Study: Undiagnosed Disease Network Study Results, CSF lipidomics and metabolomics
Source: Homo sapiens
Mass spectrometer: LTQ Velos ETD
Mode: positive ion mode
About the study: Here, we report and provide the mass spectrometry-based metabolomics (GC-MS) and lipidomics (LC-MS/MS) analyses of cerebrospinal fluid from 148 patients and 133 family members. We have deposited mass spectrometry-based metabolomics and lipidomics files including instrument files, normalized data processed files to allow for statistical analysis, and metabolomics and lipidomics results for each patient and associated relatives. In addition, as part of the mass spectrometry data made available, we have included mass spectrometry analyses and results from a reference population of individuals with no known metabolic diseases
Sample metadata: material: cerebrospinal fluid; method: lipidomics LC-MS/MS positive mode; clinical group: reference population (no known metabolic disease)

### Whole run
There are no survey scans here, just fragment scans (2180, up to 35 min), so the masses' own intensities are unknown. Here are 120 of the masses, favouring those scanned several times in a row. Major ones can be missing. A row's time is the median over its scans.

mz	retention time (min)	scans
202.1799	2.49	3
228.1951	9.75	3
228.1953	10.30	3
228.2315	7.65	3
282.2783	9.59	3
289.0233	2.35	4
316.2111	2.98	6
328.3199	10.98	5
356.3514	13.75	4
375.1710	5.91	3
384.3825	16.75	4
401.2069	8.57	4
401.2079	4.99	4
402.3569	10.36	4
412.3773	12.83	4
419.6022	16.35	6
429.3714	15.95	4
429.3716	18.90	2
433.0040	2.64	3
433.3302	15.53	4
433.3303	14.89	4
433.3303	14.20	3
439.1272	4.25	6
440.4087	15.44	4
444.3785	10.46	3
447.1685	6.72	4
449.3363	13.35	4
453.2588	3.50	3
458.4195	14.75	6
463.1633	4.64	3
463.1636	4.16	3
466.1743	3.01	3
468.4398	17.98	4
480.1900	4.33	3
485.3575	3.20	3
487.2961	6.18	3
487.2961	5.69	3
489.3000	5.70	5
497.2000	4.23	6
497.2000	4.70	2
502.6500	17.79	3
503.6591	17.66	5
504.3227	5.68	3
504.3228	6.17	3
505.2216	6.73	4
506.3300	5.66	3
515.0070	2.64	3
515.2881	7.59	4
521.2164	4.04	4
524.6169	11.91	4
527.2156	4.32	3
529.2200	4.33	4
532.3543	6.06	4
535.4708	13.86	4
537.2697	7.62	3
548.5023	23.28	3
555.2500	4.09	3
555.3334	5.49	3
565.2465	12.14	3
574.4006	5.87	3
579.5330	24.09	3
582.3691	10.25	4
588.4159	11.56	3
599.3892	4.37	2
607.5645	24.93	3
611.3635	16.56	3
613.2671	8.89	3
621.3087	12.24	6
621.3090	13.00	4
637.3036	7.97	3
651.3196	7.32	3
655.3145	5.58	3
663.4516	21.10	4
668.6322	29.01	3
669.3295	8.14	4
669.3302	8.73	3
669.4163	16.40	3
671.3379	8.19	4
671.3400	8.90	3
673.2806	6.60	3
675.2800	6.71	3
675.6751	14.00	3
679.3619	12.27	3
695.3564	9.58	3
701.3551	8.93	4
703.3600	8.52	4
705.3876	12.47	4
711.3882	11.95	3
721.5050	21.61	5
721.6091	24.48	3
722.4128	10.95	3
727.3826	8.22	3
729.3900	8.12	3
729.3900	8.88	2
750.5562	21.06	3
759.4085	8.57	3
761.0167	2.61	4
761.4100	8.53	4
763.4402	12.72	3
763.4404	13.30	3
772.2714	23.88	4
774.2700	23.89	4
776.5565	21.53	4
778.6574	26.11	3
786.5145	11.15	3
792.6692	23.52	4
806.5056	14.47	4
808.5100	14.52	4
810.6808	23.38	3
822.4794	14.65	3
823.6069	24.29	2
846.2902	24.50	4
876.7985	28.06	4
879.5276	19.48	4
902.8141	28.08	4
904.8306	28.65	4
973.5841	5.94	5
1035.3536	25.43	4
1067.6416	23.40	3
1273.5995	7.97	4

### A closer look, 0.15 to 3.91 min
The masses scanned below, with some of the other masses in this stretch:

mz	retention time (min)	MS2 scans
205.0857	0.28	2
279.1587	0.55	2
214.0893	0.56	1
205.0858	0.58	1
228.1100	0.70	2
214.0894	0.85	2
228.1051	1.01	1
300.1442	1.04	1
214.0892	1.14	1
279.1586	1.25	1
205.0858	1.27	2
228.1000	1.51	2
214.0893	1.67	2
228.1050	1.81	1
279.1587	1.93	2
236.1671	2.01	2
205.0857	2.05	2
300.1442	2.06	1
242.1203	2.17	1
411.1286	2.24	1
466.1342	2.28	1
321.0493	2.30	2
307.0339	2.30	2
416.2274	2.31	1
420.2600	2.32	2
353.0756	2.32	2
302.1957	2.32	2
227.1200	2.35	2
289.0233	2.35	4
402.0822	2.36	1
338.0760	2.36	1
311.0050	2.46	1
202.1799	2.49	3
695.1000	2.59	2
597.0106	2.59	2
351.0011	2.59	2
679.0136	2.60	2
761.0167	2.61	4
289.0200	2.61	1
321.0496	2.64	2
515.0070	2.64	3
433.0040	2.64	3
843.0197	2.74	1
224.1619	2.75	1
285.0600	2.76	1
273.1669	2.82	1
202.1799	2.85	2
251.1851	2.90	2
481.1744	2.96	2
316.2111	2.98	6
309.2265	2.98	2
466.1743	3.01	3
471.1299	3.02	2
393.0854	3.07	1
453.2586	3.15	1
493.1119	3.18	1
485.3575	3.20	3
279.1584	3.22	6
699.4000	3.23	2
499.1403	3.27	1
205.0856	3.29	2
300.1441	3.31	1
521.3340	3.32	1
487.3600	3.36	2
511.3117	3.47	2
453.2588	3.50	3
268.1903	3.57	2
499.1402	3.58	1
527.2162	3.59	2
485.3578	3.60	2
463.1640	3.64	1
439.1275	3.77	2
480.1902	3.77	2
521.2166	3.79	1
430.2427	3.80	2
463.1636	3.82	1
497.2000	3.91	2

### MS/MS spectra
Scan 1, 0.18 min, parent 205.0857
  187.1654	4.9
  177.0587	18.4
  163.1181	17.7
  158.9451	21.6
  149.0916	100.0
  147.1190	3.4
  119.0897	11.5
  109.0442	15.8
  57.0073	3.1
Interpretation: Best ion formula, uncertain: C12H13O3+. A better scan would help confirm this. Much of the strong signal is not assigned to this ion.

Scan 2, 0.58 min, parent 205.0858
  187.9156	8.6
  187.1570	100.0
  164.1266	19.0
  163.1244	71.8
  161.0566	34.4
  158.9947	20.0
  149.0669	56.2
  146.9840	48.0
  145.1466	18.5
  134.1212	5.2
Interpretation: The ion is C12H13O3+. May be an in-source fragment. Much of the strong signal is not assigned to this ion.

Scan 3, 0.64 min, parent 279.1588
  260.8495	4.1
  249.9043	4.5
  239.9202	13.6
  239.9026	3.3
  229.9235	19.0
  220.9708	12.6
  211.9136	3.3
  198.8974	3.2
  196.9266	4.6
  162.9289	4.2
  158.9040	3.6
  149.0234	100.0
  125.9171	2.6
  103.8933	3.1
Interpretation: C16H23O4+; most likely C16H22O4 as [M+H]+. No structure assigned. A better scan would help confirm this.
Annotated peaks: 149.0234 C8H5O3+

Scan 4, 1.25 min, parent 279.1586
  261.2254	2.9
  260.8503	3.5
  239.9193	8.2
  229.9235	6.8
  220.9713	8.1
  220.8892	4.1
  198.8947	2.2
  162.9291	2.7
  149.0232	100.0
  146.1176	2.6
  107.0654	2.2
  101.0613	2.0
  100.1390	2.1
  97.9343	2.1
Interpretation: C16H23O4+; most likely C16H22O4 as [M+H]+. No structure assigned. Likely class: Benzene and substituted derivatives. A better scan would help confirm this.
Annotated peaks: 149.0232 C8H5O3+

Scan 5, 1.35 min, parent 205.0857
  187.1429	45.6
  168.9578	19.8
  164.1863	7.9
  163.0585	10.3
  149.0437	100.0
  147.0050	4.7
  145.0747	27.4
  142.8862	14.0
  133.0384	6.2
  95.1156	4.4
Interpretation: Best ion formula, uncertain: C12H13O3+. A better scan would help confirm this. Much of the strong signal is not assigned to this ion.

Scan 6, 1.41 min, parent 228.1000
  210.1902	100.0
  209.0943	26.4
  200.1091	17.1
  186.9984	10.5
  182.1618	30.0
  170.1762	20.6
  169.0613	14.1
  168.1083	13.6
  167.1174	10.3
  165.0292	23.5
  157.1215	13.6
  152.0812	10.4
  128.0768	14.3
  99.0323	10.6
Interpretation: Small ions: 167.1174 C9H15N2O+. No formula scored well. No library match.

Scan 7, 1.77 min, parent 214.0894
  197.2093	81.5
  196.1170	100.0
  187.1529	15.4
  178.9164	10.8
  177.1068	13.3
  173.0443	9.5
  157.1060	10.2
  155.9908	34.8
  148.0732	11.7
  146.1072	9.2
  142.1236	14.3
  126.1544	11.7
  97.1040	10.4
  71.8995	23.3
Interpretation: Best ion formula, uncertain: C10H16NO2S+. A better scan would help confirm this. Much of the strong signal is not assigned to this ion.

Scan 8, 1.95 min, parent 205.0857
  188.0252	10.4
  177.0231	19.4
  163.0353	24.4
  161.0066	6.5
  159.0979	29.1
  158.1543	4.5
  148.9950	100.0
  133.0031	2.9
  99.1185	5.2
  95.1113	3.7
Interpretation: Best ion formula, uncertain: C12H13O3+. A better scan would help confirm this. Much of the strong signal is not assigned to this ion.

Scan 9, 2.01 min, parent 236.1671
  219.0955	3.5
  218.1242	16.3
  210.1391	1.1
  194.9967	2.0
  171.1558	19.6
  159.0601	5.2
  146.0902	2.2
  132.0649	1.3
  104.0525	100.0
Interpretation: Candidate ion formulas, none certain: C11H26NO2S+ 0.31. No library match.

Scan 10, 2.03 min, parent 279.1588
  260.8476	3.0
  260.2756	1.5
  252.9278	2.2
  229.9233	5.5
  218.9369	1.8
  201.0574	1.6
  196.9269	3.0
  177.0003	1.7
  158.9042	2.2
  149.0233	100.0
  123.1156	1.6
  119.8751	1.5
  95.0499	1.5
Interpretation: C16H23O4+; most likely C16H22O4 as [M+H]+. No structure assigned. Likely class: Benzene and substituted derivatives.
Annotated peaks: 149.0233 C8H5O3+

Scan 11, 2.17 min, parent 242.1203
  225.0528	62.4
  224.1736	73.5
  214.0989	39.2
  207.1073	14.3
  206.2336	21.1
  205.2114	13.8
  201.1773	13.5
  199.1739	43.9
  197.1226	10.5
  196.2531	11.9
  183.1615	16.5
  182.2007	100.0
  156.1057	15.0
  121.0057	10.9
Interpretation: Best ion formula, uncertain: C12H20NO2S+. A better scan would help confirm this. Much of the strong signal is not assigned to this ion.

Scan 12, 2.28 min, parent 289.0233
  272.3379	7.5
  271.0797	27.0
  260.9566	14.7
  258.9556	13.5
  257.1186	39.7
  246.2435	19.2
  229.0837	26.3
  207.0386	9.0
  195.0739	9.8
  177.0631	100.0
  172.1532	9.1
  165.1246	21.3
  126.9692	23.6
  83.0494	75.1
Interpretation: The ion is C7H15O8P2+. A better scan would help confirm this. Much of the strong signal is not assigned to this ion.

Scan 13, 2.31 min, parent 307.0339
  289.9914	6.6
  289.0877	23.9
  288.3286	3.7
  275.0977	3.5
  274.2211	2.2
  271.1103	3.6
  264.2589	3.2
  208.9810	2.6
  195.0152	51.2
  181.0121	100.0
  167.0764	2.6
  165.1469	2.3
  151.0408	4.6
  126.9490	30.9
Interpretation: Best ion formula, uncertain: C7H17O9P2+. This ion alone may not settle the call.

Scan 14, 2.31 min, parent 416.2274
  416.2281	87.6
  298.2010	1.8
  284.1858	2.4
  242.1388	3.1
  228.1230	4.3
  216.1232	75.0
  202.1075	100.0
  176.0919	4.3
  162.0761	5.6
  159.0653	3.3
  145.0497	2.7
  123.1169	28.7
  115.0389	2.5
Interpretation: Best ion formula, uncertain: C20H34NO8+.
Annotated peaks: 123.1169 C9H15+; 162.0761 C6H12NO4+; 176.0919 C7H14NO4+; 202.1075 C9H16NO4+; 216.1232 C10H18NO4+; 228.1230 C11H18NO4+; 416.2281 C20H34NO8+ (precursor)

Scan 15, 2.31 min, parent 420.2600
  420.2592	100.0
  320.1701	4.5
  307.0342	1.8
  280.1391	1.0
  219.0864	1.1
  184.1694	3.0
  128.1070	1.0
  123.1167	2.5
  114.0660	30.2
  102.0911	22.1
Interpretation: Small ions: 123.1167 C9H15+, 114.0660 C4H8N3O+, 102.0911 C5H12NO+. No formula scored well. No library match.

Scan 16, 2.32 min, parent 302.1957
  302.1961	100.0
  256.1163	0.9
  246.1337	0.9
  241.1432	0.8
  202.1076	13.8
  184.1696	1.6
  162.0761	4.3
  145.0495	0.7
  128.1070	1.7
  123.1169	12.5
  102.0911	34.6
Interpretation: [M+H]+ of C15H27NO5; a weak lead is CC1(C)CC(OC(=O)CCC(=O)O)CC(C)(C)N1CCO or something close to it.
Annotated peaks: 102.0911 C5H12NO+; 123.1169 C9H15+; 128.1070 C7H14NO+; 162.0761 C6H12NO4+; 184.1696 C11H22NO+; 202.1076 C9H16NO4+; 302.1961 C15H28NO5+ (precursor)

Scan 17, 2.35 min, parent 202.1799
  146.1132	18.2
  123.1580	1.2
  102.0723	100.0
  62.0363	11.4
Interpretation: Best ion formula, uncertain: C11H24NO2+. A better scan would help confirm this. Much of the strong signal is not assigned to this ion.

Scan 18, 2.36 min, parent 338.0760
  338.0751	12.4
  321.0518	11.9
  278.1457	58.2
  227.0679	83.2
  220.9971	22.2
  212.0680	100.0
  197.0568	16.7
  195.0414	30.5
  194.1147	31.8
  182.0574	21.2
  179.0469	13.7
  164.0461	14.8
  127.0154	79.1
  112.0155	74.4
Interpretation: Neutral losses: C2H8NO4P to 197.0568. Candidate ion formulas, none certain: C10H22KNO7P+ 0.16. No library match.

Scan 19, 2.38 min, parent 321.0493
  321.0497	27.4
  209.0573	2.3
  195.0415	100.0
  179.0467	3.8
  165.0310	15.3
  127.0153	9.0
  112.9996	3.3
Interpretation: Candidate ion formulas, none certain: C8H19O9P2+ 0.52; C14H15ClNaO5+ 0.15. If right, neutral C8H18O9P2, [M+H]+. Assuming C8H19O9P2+: fragment formulas: 195.0415 C6H12O5P+, 165.0310 C5H10O4P+, 127.0153 C2H8O4P+. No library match.

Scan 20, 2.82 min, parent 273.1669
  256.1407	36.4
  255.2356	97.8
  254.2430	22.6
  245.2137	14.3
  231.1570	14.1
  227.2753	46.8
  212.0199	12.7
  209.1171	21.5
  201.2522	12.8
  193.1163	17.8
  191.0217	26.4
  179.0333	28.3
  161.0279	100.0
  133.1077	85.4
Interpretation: Neutral losses: NH3 to 256.1407, C2H2O to 231.1570. No formula scored well. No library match.

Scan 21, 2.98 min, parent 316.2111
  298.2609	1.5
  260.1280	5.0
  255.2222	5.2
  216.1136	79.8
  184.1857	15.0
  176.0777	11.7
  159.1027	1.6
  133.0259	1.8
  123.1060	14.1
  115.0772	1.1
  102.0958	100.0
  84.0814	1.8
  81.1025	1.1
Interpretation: The ion is C16H30NO5+. A better scan would help confirm this. Much of the strong signal is not assigned to this ion.

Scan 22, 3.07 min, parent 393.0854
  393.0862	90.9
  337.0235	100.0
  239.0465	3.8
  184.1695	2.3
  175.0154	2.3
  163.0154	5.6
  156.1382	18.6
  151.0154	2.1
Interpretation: Neutral losses: C4H8 to 337.0235. Small ions: 156.1382 C9H18NO+. No formula scored well. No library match.

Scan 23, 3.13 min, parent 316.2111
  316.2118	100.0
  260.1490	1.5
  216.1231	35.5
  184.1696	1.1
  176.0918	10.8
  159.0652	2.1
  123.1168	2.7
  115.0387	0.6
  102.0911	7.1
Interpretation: [M+H]+ of C16H29NO5; best candidate, uncertain: COC(=O)CCC(=O)OCCN1C(C)(C)CC(O)CC1(C)C.
Ranked candidates for C16H29NO5 [M+H]+: COC(=O)CCC(=O)OCCN1C(C)(C)CC(O)CC1(C)C (0.65); C=C(CC(=O)OC)OOCCN1C(C)(C)CC(O)CC1(C)C (0.06); COC(=O)CCC(=O)OCCN1C(C)(C)CCC(O)C1(C)C (0.03); not listed (0.26)
Annotated peaks: 102.0911 C5H12NO+; 123.1168 C9H15+; 159.0652 C7H11O4+; 176.0918 C7H14NO4+; 216.1231 C10H18NO4+; 260.1490 C12H22NO5+ (loss of C4H8); 316.2118 C16H30NO5+ (precursor)

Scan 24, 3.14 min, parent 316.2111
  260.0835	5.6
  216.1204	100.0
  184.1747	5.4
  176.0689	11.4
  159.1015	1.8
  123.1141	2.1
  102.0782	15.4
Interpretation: The ion is C16H30NO5+. A better scan would help confirm this. Much of the strong signal is not assigned to this ion.

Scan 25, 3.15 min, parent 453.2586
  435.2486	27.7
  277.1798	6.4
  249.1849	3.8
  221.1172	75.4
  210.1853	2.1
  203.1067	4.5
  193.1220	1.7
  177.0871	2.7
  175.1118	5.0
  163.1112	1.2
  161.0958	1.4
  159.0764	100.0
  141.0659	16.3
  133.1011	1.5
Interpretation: Neutral losses: H2O to 435.2486. Candidate ion formulas, none certain: C23H37N2O7+ 0.77. If right, neutral C23H36N2O7, [M+H]+. Assuming C23H37N2O7+: fragments: 435.2486 C23H35N2O6+, 277.1798 C17H25O3+, 221.1172 C13H17O3+, 203.1067 C13H15O2+, 175.1118 C12H15O+, 159.0764 C6H11N2O3+, 141.0659 C6H9N2O2+. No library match.

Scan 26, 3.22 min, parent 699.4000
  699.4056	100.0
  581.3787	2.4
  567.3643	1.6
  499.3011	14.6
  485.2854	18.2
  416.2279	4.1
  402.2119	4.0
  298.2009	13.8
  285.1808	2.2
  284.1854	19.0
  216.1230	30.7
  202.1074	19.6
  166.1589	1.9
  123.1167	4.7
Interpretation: Small ions: 166.1589 C11H20N+, 123.1167 C9H15+. No formula scored well. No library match.

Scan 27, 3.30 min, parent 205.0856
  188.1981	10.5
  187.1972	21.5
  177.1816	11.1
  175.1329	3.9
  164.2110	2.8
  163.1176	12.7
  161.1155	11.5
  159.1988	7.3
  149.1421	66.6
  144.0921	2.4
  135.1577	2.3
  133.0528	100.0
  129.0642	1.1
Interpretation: Best ion formula, uncertain: C12H13O3+. A better scan would help confirm this. Much of the strong signal is not assigned to this ion.

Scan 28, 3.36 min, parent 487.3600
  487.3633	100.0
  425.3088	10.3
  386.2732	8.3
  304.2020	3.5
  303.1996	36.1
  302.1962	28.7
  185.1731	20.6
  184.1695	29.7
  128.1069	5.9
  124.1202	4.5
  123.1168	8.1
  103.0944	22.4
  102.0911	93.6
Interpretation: Small ions: 128.1069 C7H14NO+, 123.1168 C9H15+, 102.0911 C5H12NO+. No formula scored well. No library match.

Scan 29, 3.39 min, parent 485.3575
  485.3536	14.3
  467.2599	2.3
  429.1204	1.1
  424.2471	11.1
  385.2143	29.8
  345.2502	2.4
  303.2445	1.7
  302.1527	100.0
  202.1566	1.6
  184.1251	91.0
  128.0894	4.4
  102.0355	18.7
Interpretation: Best ion formula, uncertain: C26H49N2O6+. A better scan would help confirm this. Much of the strong signal is not assigned to this ion.

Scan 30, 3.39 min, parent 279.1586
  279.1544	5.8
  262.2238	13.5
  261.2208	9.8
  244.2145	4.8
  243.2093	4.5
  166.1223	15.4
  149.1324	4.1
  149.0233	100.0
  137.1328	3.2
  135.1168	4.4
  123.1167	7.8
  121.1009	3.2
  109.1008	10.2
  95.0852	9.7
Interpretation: C16H23O4+; most likely C16H22O4 as [M+H]+. No structure assigned. Likely class: Benzene and substituted derivatives.
Annotated peaks: 95.0852 C7H11+; 109.1008 C8H13+; 123.1167 C9H15+; 135.1168 C10H15+; 149.0233 C8H5O3+; 149.1324 C11H17+

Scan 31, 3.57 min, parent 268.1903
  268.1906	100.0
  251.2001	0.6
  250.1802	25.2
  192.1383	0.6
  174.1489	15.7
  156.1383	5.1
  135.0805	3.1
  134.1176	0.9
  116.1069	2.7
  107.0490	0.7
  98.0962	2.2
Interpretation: C15H26NO3+; most likely C15H25NO3 as [M+H]+. No structure assigned.
Ranked candidates for C15H25NO3 [M+H]+: CC(O)CN(CC(C)O)CC(C)Oc1ccccc1 (in silico) (0.14); CC(O)CN(CC(C)O)C(C)COc1ccccc1 (in silico) (0.05); not listed (0.81)
Annotated peaks: 98.0962 C6H12N+; 116.1069 C6H14NO+; 135.0805 C9H11O+; 156.1383 C9H18NO+; 174.1489 C9H20NO2+ (loss of C6H6O); 250.1802 C15H24NO2+ (loss of H2O); 268.1906 C15H26NO3+ (precursor)

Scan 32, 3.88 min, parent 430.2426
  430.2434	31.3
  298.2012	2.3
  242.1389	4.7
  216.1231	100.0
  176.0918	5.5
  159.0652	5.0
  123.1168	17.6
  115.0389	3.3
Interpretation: The ion is C21H36NO8+. Likely class: Carboxylic acids and derivatives.
Annotated peaks: 123.1168 C9H15+; 159.0652 C7H11O4+; 176.0918 C7H14NO4+; 216.1231 C10H18NO4+; 242.1389 C12H20NO4+; 430.2434 C21H36NO8+ (precursor)

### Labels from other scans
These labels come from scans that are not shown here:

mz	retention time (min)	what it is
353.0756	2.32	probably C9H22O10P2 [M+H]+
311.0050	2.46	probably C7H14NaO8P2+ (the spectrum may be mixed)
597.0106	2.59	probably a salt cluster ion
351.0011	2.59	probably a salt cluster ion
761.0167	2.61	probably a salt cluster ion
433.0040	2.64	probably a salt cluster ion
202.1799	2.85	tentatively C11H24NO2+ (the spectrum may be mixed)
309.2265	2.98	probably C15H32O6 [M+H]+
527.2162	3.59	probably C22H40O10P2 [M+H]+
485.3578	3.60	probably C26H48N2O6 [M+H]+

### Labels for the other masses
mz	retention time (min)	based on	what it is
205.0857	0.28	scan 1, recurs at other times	tentatively C12H13O3+ (the spectrum may be mixed) (perhaps background, or a peak's tail)
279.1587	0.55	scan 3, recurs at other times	probably C16H22O4 [M+H]+ (perhaps background, or a peak's tail)
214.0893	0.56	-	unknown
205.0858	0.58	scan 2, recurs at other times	probably C12H13O3+ (the spectrum may be mixed) (perhaps background, or a peak's tail)
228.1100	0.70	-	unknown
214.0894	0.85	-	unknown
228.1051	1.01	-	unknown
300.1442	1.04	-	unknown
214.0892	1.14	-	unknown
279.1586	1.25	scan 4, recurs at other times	probably C16H22O4 [M+H]+ (perhaps background, or a peak's tail)
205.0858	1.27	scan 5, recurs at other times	tentatively C12H13O3+ (the spectrum may be mixed) (perhaps background, or a peak's tail)
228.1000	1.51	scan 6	unknown
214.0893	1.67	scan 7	tentatively C10H16NO2S+ (the spectrum may be mixed)
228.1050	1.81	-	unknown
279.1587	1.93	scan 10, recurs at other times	probably C16H22O4 [M+H]+ (perhaps background, or a peak's tail)
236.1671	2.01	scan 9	unknown
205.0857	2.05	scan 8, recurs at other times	tentatively C12H13O3+ (the spectrum may be mixed) (perhaps background, or a peak's tail)
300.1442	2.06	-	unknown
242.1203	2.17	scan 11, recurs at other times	tentatively C12H20NO2S+ (the spectrum may be mixed) (perhaps background, or a peak's tail)
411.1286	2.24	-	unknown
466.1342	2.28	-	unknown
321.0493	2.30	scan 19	unknown
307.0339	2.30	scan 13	tentatively C7H17O9P2+
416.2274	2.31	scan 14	tentatively C20H34NO8+
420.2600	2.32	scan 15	unknown
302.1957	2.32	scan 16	tentatively CC1(C)CC(OC(=O)CCC(=O)O)CC(C)(C)N1CCO or an isomer, C15H27NO5 [M+H]+, usually a lab contaminant
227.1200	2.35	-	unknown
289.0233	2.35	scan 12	probably C7H15O8P2+ (the spectrum may be mixed)
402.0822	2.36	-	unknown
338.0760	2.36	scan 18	unknown
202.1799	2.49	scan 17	tentatively C11H24NO2+ (the spectrum may be mixed)
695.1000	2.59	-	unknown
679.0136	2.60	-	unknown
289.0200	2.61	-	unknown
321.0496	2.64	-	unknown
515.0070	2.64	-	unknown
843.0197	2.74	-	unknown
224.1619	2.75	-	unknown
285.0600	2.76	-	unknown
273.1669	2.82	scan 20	unknown
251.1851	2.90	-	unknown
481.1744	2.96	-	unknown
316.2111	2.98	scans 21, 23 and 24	tentatively COC(=O)CCC(=O)OCCN1C(C)(C)CC(O)CC1(C)C, C16H29NO5 [M+H]+, usually a lab contaminant
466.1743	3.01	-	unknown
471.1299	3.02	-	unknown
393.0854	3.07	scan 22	unknown
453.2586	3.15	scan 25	unknown
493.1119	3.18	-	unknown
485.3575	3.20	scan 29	tentatively C26H49N2O6+ (the spectrum may be mixed)
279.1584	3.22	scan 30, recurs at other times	probably C16H22O4 [M+H]+ (perhaps background, or a peak's tail)
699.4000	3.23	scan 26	unknown
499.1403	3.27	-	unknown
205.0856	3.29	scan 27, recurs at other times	tentatively C12H13O3+ (the spectrum may be mixed) (perhaps background, or a peak's tail)
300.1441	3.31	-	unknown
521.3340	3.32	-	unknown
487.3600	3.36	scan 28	unknown
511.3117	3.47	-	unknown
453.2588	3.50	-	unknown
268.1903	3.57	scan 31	probably C15H25NO3 [M+H]+
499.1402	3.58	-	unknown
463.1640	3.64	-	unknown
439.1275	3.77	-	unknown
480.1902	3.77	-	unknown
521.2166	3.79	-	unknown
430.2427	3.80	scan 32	C21H36NO8+
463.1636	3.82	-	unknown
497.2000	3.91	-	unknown